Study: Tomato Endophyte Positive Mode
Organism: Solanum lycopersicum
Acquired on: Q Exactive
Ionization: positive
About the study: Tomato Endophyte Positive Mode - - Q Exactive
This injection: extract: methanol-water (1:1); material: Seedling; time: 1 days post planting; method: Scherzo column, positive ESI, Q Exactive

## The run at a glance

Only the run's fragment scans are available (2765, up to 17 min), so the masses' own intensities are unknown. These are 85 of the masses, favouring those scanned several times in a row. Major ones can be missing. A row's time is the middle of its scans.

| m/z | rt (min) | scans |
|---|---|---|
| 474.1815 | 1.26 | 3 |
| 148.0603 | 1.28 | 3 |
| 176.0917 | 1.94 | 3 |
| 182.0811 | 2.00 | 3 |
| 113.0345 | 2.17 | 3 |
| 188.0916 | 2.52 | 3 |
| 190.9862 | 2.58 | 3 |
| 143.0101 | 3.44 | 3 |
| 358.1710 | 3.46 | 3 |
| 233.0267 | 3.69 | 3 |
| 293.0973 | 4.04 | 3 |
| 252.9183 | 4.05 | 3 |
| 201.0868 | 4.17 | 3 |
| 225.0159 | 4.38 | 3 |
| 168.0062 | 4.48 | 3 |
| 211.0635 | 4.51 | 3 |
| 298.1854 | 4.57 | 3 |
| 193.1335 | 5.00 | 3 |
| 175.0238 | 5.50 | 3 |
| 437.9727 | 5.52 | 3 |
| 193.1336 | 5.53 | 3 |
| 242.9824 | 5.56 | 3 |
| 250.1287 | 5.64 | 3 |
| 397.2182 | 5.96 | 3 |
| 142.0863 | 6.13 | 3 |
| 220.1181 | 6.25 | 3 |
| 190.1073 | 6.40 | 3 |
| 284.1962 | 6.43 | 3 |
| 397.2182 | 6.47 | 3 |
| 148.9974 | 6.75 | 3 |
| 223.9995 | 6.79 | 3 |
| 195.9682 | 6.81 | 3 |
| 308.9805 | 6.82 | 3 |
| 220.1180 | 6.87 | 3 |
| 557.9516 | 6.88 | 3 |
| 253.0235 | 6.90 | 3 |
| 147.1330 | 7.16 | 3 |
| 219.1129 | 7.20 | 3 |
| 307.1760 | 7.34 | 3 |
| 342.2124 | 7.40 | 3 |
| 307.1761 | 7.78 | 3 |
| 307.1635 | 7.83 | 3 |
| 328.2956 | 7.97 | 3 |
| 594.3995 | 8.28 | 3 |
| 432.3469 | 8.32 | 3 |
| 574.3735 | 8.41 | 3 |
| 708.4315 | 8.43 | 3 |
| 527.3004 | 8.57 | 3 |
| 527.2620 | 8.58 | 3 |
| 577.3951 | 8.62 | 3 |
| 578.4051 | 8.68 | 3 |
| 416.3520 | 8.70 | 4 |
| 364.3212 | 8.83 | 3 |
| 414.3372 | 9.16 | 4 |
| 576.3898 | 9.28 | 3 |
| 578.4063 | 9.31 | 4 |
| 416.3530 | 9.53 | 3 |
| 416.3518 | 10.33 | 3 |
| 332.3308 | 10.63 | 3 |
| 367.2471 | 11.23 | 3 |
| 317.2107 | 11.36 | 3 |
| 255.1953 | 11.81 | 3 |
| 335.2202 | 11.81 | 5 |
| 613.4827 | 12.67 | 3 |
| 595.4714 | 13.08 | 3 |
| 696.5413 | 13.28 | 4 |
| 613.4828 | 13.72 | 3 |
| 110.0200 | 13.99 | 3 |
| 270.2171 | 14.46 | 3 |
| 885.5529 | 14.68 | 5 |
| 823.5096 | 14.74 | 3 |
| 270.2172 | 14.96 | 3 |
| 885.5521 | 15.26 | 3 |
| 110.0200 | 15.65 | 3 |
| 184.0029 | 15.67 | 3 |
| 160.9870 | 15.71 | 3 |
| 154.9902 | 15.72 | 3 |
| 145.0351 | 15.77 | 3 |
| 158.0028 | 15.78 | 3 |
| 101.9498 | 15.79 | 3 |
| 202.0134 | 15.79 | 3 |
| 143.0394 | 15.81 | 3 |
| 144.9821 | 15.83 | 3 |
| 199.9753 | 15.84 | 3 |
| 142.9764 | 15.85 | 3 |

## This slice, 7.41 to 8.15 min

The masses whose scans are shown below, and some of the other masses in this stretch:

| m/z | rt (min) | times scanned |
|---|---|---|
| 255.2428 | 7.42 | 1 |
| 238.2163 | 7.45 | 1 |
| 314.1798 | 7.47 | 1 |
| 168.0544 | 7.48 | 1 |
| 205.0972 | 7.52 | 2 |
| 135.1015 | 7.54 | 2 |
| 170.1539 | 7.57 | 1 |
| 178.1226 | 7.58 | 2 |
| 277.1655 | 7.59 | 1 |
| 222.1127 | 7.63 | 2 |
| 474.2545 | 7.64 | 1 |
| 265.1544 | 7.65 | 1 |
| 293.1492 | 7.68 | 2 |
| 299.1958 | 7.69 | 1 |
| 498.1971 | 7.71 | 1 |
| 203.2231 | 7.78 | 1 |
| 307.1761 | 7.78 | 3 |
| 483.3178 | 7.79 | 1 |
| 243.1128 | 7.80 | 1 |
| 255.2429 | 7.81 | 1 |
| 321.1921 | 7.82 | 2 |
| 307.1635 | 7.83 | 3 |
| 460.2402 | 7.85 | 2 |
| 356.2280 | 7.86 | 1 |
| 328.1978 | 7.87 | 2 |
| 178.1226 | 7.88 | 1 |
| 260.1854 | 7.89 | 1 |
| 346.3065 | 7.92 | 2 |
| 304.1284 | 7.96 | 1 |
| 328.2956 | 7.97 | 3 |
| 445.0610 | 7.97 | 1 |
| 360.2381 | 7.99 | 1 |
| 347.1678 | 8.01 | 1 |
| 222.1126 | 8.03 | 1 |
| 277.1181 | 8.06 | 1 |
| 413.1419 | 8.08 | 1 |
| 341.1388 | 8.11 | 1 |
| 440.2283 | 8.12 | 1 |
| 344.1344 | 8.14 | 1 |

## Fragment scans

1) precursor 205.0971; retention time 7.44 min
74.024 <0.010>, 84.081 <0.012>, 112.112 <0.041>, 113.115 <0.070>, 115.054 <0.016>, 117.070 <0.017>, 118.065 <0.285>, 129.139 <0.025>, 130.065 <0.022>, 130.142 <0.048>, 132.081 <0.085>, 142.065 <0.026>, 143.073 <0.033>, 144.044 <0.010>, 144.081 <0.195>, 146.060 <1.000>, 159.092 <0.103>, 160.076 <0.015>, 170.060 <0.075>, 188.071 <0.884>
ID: C11H12N2O2, seen as [M+H]+. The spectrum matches Tryptophan, C(N)(Cc1c[nH]c2ccccc12)C(=O)O (MSI level 2). Could also be O=C(O)CNCc1c[nH]c2ccccc12. Belongs to Organoheterocyclic compounds / Indoles and derivatives.
Peak assignments: m/z 188.071 C11H10NO2+ (loss of NH3); m/z 170.060 C11H8NO+ (loss of H2O + NH3); m/z 160.076 C10H10NO+ (loss of CH3NO); m/z 159.092 C10H11N2+ (loss of CH2O2); m/z 146.060 C9H8NO+ (loss of C2H5NO); m/z 144.081 C10H10N+ (loss of CH3NO2); m/z 144.044 C9H6NO+ (loss of C2H7NO); m/z 142.065 C10H8N+ (loss of CH5NO2); m/z 132.081 C9H10N+ (loss of C2H3NO2); m/z 130.065 C9H8N+ (loss of C2H5NO2); m/z 118.065 C8H8N+ (loss of C3H5NO2); m/z 117.070 C9H9+ (loss of C2H4N2O2); m/z 115.054 C9H7+ (loss of C2H6N2O2); m/z 74.024 C2H4NO2+

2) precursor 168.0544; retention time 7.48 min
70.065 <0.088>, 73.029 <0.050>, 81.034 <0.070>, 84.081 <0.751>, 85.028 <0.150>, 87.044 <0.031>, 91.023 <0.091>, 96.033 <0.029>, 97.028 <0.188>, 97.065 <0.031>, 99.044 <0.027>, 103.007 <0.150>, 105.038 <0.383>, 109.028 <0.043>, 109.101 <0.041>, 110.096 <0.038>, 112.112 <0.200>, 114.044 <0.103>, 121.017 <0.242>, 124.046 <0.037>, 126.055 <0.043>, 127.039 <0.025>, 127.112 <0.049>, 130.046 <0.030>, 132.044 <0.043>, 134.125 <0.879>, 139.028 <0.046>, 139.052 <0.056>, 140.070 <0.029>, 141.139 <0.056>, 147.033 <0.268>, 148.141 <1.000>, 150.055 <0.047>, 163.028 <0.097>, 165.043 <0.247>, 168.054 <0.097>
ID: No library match. No formula scored well. Low-mass fragments fit 97.028 C5H5O2+, 73.029 C3H5O2+.

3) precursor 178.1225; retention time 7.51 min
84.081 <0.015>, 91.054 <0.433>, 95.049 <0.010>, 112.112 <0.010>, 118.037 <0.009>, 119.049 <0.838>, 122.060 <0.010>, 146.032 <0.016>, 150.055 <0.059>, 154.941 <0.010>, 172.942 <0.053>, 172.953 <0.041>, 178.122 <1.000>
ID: The ion is C11H16NO+.
Candidates for C11H16NO [M]+, with the chance of each: [(E)-2-(4-hydroxyphenyl)ethenyl]-trimethylazanium, C[N+](C)(C)C=Cc1ccc(O)cc1, p=0.12; trimethyl(phenacyl)azanium, C[N+](C)(C)CC(=O)c1ccccc1, p=0.10; trimethyl-(4-methylbenzoyl)azanium, Cc1ccc(C(=O)[N+](C)(C)C)cc1, p=0.06; (2-formylphenyl)methyl-trimethylazanium, C[N+](C)(C)Cc1ccccc1C=O, p=0.05; something else, p=0.67
Peak assignments: m/z 178.122 precursor; m/z 119.049 C8H7O+ (loss of C3H9N); m/z 91.054 C7H7+ (loss of C4H9NO)

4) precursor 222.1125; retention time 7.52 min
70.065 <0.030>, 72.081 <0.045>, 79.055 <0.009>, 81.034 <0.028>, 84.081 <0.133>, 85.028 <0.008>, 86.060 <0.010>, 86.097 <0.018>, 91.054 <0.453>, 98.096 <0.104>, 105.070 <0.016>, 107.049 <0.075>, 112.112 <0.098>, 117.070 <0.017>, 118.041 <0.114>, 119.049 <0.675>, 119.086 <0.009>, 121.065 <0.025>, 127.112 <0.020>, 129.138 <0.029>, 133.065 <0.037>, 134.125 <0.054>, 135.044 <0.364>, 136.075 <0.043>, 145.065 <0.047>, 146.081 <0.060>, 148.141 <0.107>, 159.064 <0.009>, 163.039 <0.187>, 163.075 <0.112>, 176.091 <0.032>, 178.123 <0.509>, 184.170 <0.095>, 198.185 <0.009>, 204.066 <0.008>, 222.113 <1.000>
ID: The ion is C12H16NO3+.
Peak assignments: m/z 222.113 precursor; m/z 178.123 C11H16NO+ (loss of CO2); m/z 163.075 C10H11O2+ (loss of C2H5NO); m/z 163.039 C9H7O3+ (loss of C3H9N); m/z 146.081 C6H12NO3+ (loss of C6H4); m/z 145.065 C10H9O+ (loss of C2H7NO2); m/z 136.075 C8H10NO+ (loss of C4H6O2); m/z 135.044 C8H7O2+ (loss of C4H9NO); m/z 133.065 C9H9O+ (loss of C3H7NO2); m/z 119.049 C8H7O+; m/z 118.041 C8H6O+•; m/z 107.049 C7H7O+; m/z 98.096 C6H12N+; m/z 91.054 C7H7+; m/z 84.081 C5H10N+; m/z 81.034 C5H5O+; m/z 72.081 C4H10N+; m/z 70.065 C4H8N+

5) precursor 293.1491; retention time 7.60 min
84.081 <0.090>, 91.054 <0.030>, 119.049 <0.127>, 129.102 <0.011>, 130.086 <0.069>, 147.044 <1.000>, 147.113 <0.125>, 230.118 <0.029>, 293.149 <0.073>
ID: C15H21N2O4+; most likely C15H20N2O4 as [M+H]+. No structure assigned. Class: Cinnamic acids and derivatives.
Candidates for C15H20N2O4 [M+H]+, with the chance of each: NC(CCCCNC(=O)C=Cc1ccc(O)cc1)C(=O)O (in silico), p=0.25; something else, p=0.75
Peak assignments: m/z 293.149 precursor; m/z 147.113 C6H15N2O2+; m/z 147.044 C9H7O2+; m/z 130.086 C6H12NO2+; m/z 119.049 C8H7O+; m/z 84.081 C5H10N+

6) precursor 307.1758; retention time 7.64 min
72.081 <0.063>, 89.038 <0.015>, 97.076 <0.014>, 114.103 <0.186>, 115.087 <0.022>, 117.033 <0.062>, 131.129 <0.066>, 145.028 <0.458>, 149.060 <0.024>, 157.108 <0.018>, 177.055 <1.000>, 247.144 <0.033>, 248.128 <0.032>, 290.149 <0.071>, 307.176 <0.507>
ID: [M+H]+ of Feruloyl agmatine (C15H22N4O3); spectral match. C(CCCNC(=O)C=Cc1ccc(O)c(OC)c1)N=C(N)N. Class: Phenylpropanoids and polyketides > Cinnamic acids and derivatives.
Peak assignments: m/z 307.176 precursor; m/z 177.055 C10H9O3+ feruloyl acylium; m/z 145.028 C9H5O2+; m/z 131.129 C5H15N4+ (*NCCCCN=C(N)N); m/z 114.103 C5H12N3+ (*CCCCN=C(N)N); m/z 72.081 C4H10N+

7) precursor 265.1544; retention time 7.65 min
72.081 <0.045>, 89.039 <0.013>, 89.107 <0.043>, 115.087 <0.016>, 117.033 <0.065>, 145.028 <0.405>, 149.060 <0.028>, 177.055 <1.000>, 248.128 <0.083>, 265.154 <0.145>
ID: Neutral formula C14H20N2O3 ([M+H]+); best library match Feruloylputrescine, SMILES COc1cc(C=CC(=O)NCCCCN)ccc1O. Class: Cinnamic acids and derivatives.
Peak assignments: m/z 265.154 precursor; m/z 248.128 C14H18NO3+ (loss of NH3); m/z 177.055 C10H9O3+ feruloyl acylium; m/z 145.028 C9H5O2+; m/z 117.033 C8H5O+; m/z 115.087 C5H11N2O+ (*C(=O)NCCCCN); m/z 89.107 C4H13N2+ (*NCCCCN); m/z 72.081 C4H10N+ (*CCCCN)

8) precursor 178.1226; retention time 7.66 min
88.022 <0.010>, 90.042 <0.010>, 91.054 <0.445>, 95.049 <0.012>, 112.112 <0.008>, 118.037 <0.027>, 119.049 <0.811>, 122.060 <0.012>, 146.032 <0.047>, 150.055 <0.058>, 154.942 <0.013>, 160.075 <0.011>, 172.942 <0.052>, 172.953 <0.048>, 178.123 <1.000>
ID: The ion is C11H16NO+.
Candidates for C11H16NO [M]+, with the chance of each: [(E)-2-(4-hydroxyphenyl)ethenyl]-trimethylazanium, C[N+](C)(C)C=Cc1ccc(O)cc1, p=0.12; trimethyl(phenacyl)azanium, C[N+](C)(C)CC(=O)c1ccccc1, p=0.10; trimethyl-(4-methylbenzoyl)azanium, Cc1ccc(C(=O)[N+](C)(C)C)cc1, p=0.06; (2-formylphenyl)methyl-trimethylazanium, C[N+](C)(C)Cc1ccccc1C=O, p=0.05; something else, p=0.67
Peak assignments: m/z 178.123 precursor; m/z 119.049 C8H7O+ (loss of C3H9N); m/z 91.054 C7H7+ (loss of C4H9NO)

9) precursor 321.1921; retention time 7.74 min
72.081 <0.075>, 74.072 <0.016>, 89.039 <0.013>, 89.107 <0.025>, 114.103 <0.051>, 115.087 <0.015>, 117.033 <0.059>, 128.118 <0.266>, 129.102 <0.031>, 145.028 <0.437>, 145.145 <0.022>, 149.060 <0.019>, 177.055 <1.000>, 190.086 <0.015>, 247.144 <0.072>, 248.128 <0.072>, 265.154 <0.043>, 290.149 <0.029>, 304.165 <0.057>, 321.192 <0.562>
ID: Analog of Feruloyl agmatine (COc1cc(C=CC(=O)NCCCCN=C(N)N)ccc1O); mass difference +14.0157, +CH2. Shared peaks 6, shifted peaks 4. Ion C16H25N4O3+, neutral C16H24N4O3. The scaffold is a hypothesis.
Peak assignments: m/z 321.192 precursor; m/z 304.165 C16H22N3O3+ (loss of NH3); m/z 290.149 C15H20N3O3+ (loss of CH5N); m/z 248.128 C14H18NO3+ (loss of C2H7N3); m/z 247.144 C14H19N2O2+ (loss of C2H6N2O); m/z 177.055 C10H9O3+; m/z 149.060 C9H9O2+; m/z 145.145 C6H17N4+; m/z 145.028 C9H5O2+; m/z 129.102 C6H13N2O+; m/z 128.118 C6H14N3+; m/z 117.033 C8H5O+; m/z 115.087 C5H11N2O+; m/z 114.103 C5H12N3+

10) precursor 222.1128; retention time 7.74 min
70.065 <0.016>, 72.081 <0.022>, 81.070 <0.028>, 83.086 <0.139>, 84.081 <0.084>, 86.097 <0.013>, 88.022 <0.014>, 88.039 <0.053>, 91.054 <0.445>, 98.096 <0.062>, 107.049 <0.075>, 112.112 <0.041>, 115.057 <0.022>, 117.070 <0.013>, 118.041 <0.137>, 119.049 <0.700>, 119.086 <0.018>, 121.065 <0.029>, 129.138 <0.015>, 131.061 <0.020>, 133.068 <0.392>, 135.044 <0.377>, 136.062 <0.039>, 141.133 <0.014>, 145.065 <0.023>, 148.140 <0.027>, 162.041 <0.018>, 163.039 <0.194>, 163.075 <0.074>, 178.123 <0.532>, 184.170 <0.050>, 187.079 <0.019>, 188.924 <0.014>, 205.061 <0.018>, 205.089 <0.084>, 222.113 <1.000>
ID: The ion is C12H16NO3+.
Peak assignments: m/z 222.113 precursor; m/z 178.123 C11H16NO+ (loss of CO2); m/z 163.075 C10H11O2+ (loss of C2H5NO); m/z 163.039 C9H7O3+ (loss of C3H9N); m/z 135.044 C8H7O2+ (loss of C4H9NO); m/z 121.065 C8H9O+; m/z 119.049 C8H7O+; m/z 118.041 C8H6O+•; m/z 107.049 C7H7O+; m/z 98.096 C6H12N+; m/z 91.054 C7H7+; m/z 88.039 C3H6NO2+; m/z 84.081 C5H10N+; m/z 83.086 C6H11+; m/z 81.070 C6H9+

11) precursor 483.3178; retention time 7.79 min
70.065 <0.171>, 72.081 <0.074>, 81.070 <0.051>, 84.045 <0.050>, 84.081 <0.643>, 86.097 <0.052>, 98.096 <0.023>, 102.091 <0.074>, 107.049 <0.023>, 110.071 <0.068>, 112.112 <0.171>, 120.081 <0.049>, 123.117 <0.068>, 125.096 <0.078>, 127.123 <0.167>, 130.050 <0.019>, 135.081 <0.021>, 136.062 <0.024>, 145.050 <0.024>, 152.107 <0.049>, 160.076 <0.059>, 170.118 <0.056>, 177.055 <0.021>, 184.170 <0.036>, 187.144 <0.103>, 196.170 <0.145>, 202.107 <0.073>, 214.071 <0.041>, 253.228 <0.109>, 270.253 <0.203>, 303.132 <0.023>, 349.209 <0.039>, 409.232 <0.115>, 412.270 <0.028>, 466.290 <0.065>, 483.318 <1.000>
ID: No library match. Candidate ion formulas, none certain: C24H43N4O6+ 0.82. Top candidate: [M+H]+ of C24H42N4O6. Under C24H43N4O6+: fragment formulas: 466.290 C24H40N3O6+, 412.270 C22H38NO6+, 409.232 C21H33N2O6+, 349.209 C14H29N4O6+, 270.253 C15H32N3O+, 253.228 C15H29N2O+, 214.071 C9H12NO5+, 202.107 C9H16NO4+, 196.170 C12H22NO+, 187.144 C9H19N2O2+, 184.170 C11H22NO+, 170.118 C9H16NO2+, 160.076 C10H10NO+, 152.107 C9H14NO+, 127.123 C7H15N2+, 125.096 C8H13O+, 123.117 C9H15+, 120.081 C8H10N+, 112.112 C7H14N+, 110.071 C5H8N3+, 102.091 C5H12NO+, 86.097 C5H12N+, 84.081 C5H10N+, 84.045 C4H6NO+, 81.070 C6H9+, 72.081 C4H10N+, 70.065 C4H8N+.

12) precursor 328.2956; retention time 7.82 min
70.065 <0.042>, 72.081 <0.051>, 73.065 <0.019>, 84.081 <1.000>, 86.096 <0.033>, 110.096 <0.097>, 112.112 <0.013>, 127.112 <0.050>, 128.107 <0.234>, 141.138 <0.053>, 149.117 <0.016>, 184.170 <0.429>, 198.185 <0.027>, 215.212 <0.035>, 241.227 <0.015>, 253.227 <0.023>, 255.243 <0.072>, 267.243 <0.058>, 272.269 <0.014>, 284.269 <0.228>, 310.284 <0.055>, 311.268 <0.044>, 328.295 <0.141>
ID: The ion is C18H38N3O2+.
Peak assignments: m/z 328.295 precursor; m/z 311.268 C18H35N2O2+ (loss of NH3); m/z 310.284 C18H36N3O+ (loss of H2O); m/z 284.269 C16H34N3O+ (loss of C2H4O); m/z 267.243 C16H31N2O+ (loss of C2H7NO); m/z 255.243 C15H31N2O+ (loss of C3H7NO); m/z 184.170 C11H22NO+; m/z 141.138 C8H17N2+; m/z 128.107 C7H14NO+; m/z 127.112 C8H15O+; m/z 110.096 C7H12N+; m/z 84.081 C5H10N+; m/z 72.081 C4H10N+; m/z 70.065 C4H8N+

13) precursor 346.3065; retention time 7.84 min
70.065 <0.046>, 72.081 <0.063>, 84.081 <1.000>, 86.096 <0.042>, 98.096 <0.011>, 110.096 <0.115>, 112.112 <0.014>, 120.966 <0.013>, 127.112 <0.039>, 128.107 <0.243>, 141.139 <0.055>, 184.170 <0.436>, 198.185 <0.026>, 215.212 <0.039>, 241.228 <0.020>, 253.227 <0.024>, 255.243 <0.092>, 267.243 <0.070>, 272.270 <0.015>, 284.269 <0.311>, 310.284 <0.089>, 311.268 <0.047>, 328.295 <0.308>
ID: C18H40N3O3+; most likely C18H39N3O3 as [M+H]+. No structure assigned.
Peak assignments: m/z 328.295 C18H38N3O2+ (loss of H2O); m/z 311.268 C18H35N2O2+ (loss of H2O + NH3); m/z 310.284 C18H36N3O+ (loss of 2 H2O); m/z 284.269 C16H34N3O+ (loss of C2H6O2); m/z 267.243 C16H31N2O+; m/z 255.243 C15H31N2O+ (loss of C3H9NO2); m/z 184.170 C11H22NO+; m/z 141.139 C8H17N2+; m/z 128.107 C7H14NO+; m/z 110.096 C7H12N+; m/z 86.096 C5H12N+; m/z 84.081 C5H10N+; m/z 72.081 C4H10N+; m/z 70.065 C4H8N+

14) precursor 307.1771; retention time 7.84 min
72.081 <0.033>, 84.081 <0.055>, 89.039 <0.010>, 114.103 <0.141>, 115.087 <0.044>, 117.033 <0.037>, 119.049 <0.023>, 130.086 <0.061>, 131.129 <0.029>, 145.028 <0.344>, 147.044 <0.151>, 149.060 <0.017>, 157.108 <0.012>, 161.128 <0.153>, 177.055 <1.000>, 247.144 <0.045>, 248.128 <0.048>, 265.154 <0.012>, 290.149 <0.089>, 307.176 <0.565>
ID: [M+H]+ of C15H22N4O3. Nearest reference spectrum Feruloyl agmatine, COc1cc(C=CC(=O)NCCCCN=C(N)N)ccc1O; the fit is partial, so an isomer is as likely. Class: Phenylpropanoids and polyketides / Cinnamic acids and derivatives.
Peak assignments: m/z 307.176 precursor; m/z 177.055 C10H9O3+; m/z 145.028 C9H5O2+; m/z 131.129 C5H15N4+; m/z 114.103 C5H12N3+; m/z 72.081 C4H10N+

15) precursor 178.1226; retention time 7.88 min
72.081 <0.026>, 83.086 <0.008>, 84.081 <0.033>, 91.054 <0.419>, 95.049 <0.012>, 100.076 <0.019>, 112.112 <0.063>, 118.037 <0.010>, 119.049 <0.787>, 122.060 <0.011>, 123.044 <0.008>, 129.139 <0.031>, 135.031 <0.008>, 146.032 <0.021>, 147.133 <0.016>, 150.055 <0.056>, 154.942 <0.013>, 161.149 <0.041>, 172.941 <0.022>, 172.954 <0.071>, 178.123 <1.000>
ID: The ion is C11H16NO+.
Candidates for C11H16NO [M]+, with the chance of each: [(E)-2-(4-hydroxyphenyl)ethenyl]-trimethylazanium, C[N+](C)(C)C=Cc1ccc(O)cc1, p=0.12; trimethyl(phenacyl)azanium, C[N+](C)(C)CC(=O)c1ccccc1, p=0.10; trimethyl-(4-methylbenzoyl)azanium, Cc1ccc(C(=O)[N+](C)(C)C)cc1, p=0.06; (2-formylphenyl)methyl-trimethylazanium, C[N+](C)(C)Cc1ccccc1C=O, p=0.05; something else, p=0.67
Peak assignments: m/z 178.123 precursor; m/z 119.049 C8H7O+ (loss of C3H9N); m/z 112.112 C7H14N+ (loss of C4H2O); m/z 91.054 C7H7+ (loss of C4H9NO); m/z 84.081 C5H10N+ (loss of C6H6O)

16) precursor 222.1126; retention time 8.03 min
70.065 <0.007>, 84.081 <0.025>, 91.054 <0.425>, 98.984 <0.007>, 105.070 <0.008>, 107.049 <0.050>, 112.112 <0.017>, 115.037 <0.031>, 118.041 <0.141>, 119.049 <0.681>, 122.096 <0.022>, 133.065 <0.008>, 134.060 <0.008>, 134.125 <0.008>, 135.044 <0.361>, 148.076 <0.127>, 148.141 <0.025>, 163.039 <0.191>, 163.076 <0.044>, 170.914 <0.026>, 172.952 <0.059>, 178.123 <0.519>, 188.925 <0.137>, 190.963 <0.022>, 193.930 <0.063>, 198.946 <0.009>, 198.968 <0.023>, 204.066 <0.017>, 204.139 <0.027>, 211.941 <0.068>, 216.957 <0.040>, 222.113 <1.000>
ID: The ion is C12H16NO3+.
Peak assignments: m/z 222.113 precursor; m/z 178.123 C11H16NO+ (loss of CO2); m/z 163.076 C10H11O2+ (loss of C2H5NO); m/z 163.039 C9H7O3+ (loss of C3H9N); m/z 148.076 C9H10NO+ (loss of C3H6O2); m/z 135.044 C8H7O2+ (loss of C4H9NO); m/z 119.049 C8H7O+; m/z 118.041 C8H6O+•; m/z 107.049 C7H7O+; m/z 91.054 C7H7+

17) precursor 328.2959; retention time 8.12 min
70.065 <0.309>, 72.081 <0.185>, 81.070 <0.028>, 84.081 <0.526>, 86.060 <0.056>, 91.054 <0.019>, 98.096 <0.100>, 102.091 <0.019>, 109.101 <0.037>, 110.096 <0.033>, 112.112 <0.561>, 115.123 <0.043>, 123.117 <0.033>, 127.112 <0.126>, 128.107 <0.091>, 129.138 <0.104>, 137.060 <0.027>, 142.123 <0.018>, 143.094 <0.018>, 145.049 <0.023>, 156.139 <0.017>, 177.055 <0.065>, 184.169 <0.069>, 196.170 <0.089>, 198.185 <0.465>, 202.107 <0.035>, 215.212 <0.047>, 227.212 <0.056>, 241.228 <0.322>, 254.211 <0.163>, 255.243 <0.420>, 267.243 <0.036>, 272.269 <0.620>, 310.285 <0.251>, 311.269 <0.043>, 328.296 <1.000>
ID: This mass peaks at the same time as that of scan 13, and the two masses fit one molecule, C18H39N3O3, as [M+H]+ there and [M+H-H2O]+ here. The ion is then C18H38N3O2+.
Peak assignments: m/z 328.296 precursor; m/z 311.269 C18H35N2O2+ (loss of NH3); m/z 310.285 C18H36N3O+ (loss of H2O); m/z 272.269 C15H34N3O+ (loss of C3H4O); m/z 267.243 C16H31N2O+ (loss of C2H7NO); m/z 255.243 C15H31N2O+ (loss of C3H7NO); m/z 254.211 C15H28NO2+ (loss of C3H10N2); m/z 241.228 C14H29N2O+ (loss of C4H9NO); m/z 227.212 C13H27N2O+; m/z 215.212 C12H27N2O+; m/z 198.185 C12H24NO+; m/z 196.170 C12H22NO+; m/z 184.169 C11H22NO+; m/z 137.060 C8H9O2+; m/z 129.138 C7H17N2+; m/z 128.107 C7H14NO+; m/z 127.112 C8H15O+; m/z 123.117 C9H15+; m/z 115.123 C6H15N2+; m/z 112.112 C7H14N+; m/z 110.096 C7H12N+; m/z 109.101 C8H13+; m/z 98.096 C6H12N+; m/z 86.060 C4H8NO+; m/z 84.081 C5H10N+; m/z 81.070 C6H9+; m/z 72.081 C4H10N+; m/z 70.065 C4H8N+

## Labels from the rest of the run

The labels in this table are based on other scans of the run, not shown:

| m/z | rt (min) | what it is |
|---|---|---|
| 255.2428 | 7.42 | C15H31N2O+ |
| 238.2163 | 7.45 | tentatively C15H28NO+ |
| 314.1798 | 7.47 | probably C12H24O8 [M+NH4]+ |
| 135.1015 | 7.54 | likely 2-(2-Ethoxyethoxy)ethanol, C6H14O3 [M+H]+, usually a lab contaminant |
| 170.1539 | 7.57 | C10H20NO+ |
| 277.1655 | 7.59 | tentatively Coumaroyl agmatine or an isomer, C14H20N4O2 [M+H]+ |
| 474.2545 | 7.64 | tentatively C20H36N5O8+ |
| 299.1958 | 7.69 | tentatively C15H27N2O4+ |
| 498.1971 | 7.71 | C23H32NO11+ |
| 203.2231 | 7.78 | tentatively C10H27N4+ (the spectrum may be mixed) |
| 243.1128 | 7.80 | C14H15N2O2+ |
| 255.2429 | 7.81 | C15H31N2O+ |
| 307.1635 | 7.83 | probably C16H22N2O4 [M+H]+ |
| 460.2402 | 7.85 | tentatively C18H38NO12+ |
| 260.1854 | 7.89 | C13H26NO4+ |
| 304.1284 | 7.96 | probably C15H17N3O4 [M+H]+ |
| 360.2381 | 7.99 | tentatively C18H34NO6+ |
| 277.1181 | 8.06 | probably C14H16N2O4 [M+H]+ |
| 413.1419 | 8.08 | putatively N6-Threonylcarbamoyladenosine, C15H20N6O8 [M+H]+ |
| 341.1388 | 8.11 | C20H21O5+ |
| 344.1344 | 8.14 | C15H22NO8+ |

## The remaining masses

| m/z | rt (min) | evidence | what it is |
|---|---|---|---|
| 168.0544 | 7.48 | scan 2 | unassigned |
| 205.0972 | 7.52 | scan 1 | putatively Tryptophan or an isomer, C11H12N2O2 [M+H]+ |
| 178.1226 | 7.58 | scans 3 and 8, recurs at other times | C11H16NO+ (perhaps background, or a peak's tail) |
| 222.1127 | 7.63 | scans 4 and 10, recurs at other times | C12H16NO3+ (perhaps background, or a peak's tail) |
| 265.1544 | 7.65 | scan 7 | putatively Feruloylputrescine, C14H20N2O3 [M+H]+ |
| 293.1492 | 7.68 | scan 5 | probably C15H20N2O4 [M+H]+ |
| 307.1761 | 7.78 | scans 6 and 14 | putatively Feruloyl agmatine, C15H22N4O3 [M+H]+ |
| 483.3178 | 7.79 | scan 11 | unassigned |
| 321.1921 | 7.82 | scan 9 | C16H25N4O3+ |
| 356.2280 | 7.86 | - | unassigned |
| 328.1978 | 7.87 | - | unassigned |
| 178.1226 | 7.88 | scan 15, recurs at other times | C11H16NO+ (perhaps background, or a peak's tail) |
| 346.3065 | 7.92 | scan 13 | probably C18H39N3O3 [M+H]+ |
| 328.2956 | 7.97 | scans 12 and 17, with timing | probably [M+H-H2O]+ of the molecule that gives 346.3065 (C18H39N3O3) |
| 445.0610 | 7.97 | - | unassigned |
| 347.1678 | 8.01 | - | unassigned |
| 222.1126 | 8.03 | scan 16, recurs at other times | C12H16NO3+ (perhaps background, or a peak's tail) |
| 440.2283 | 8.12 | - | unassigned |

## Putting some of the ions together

- At 7.92 min, 2 masses probably come from one molecule, C18H39N3O3: 346.3065 [M+H]+ and 328.2956 [M+H-H2O]+.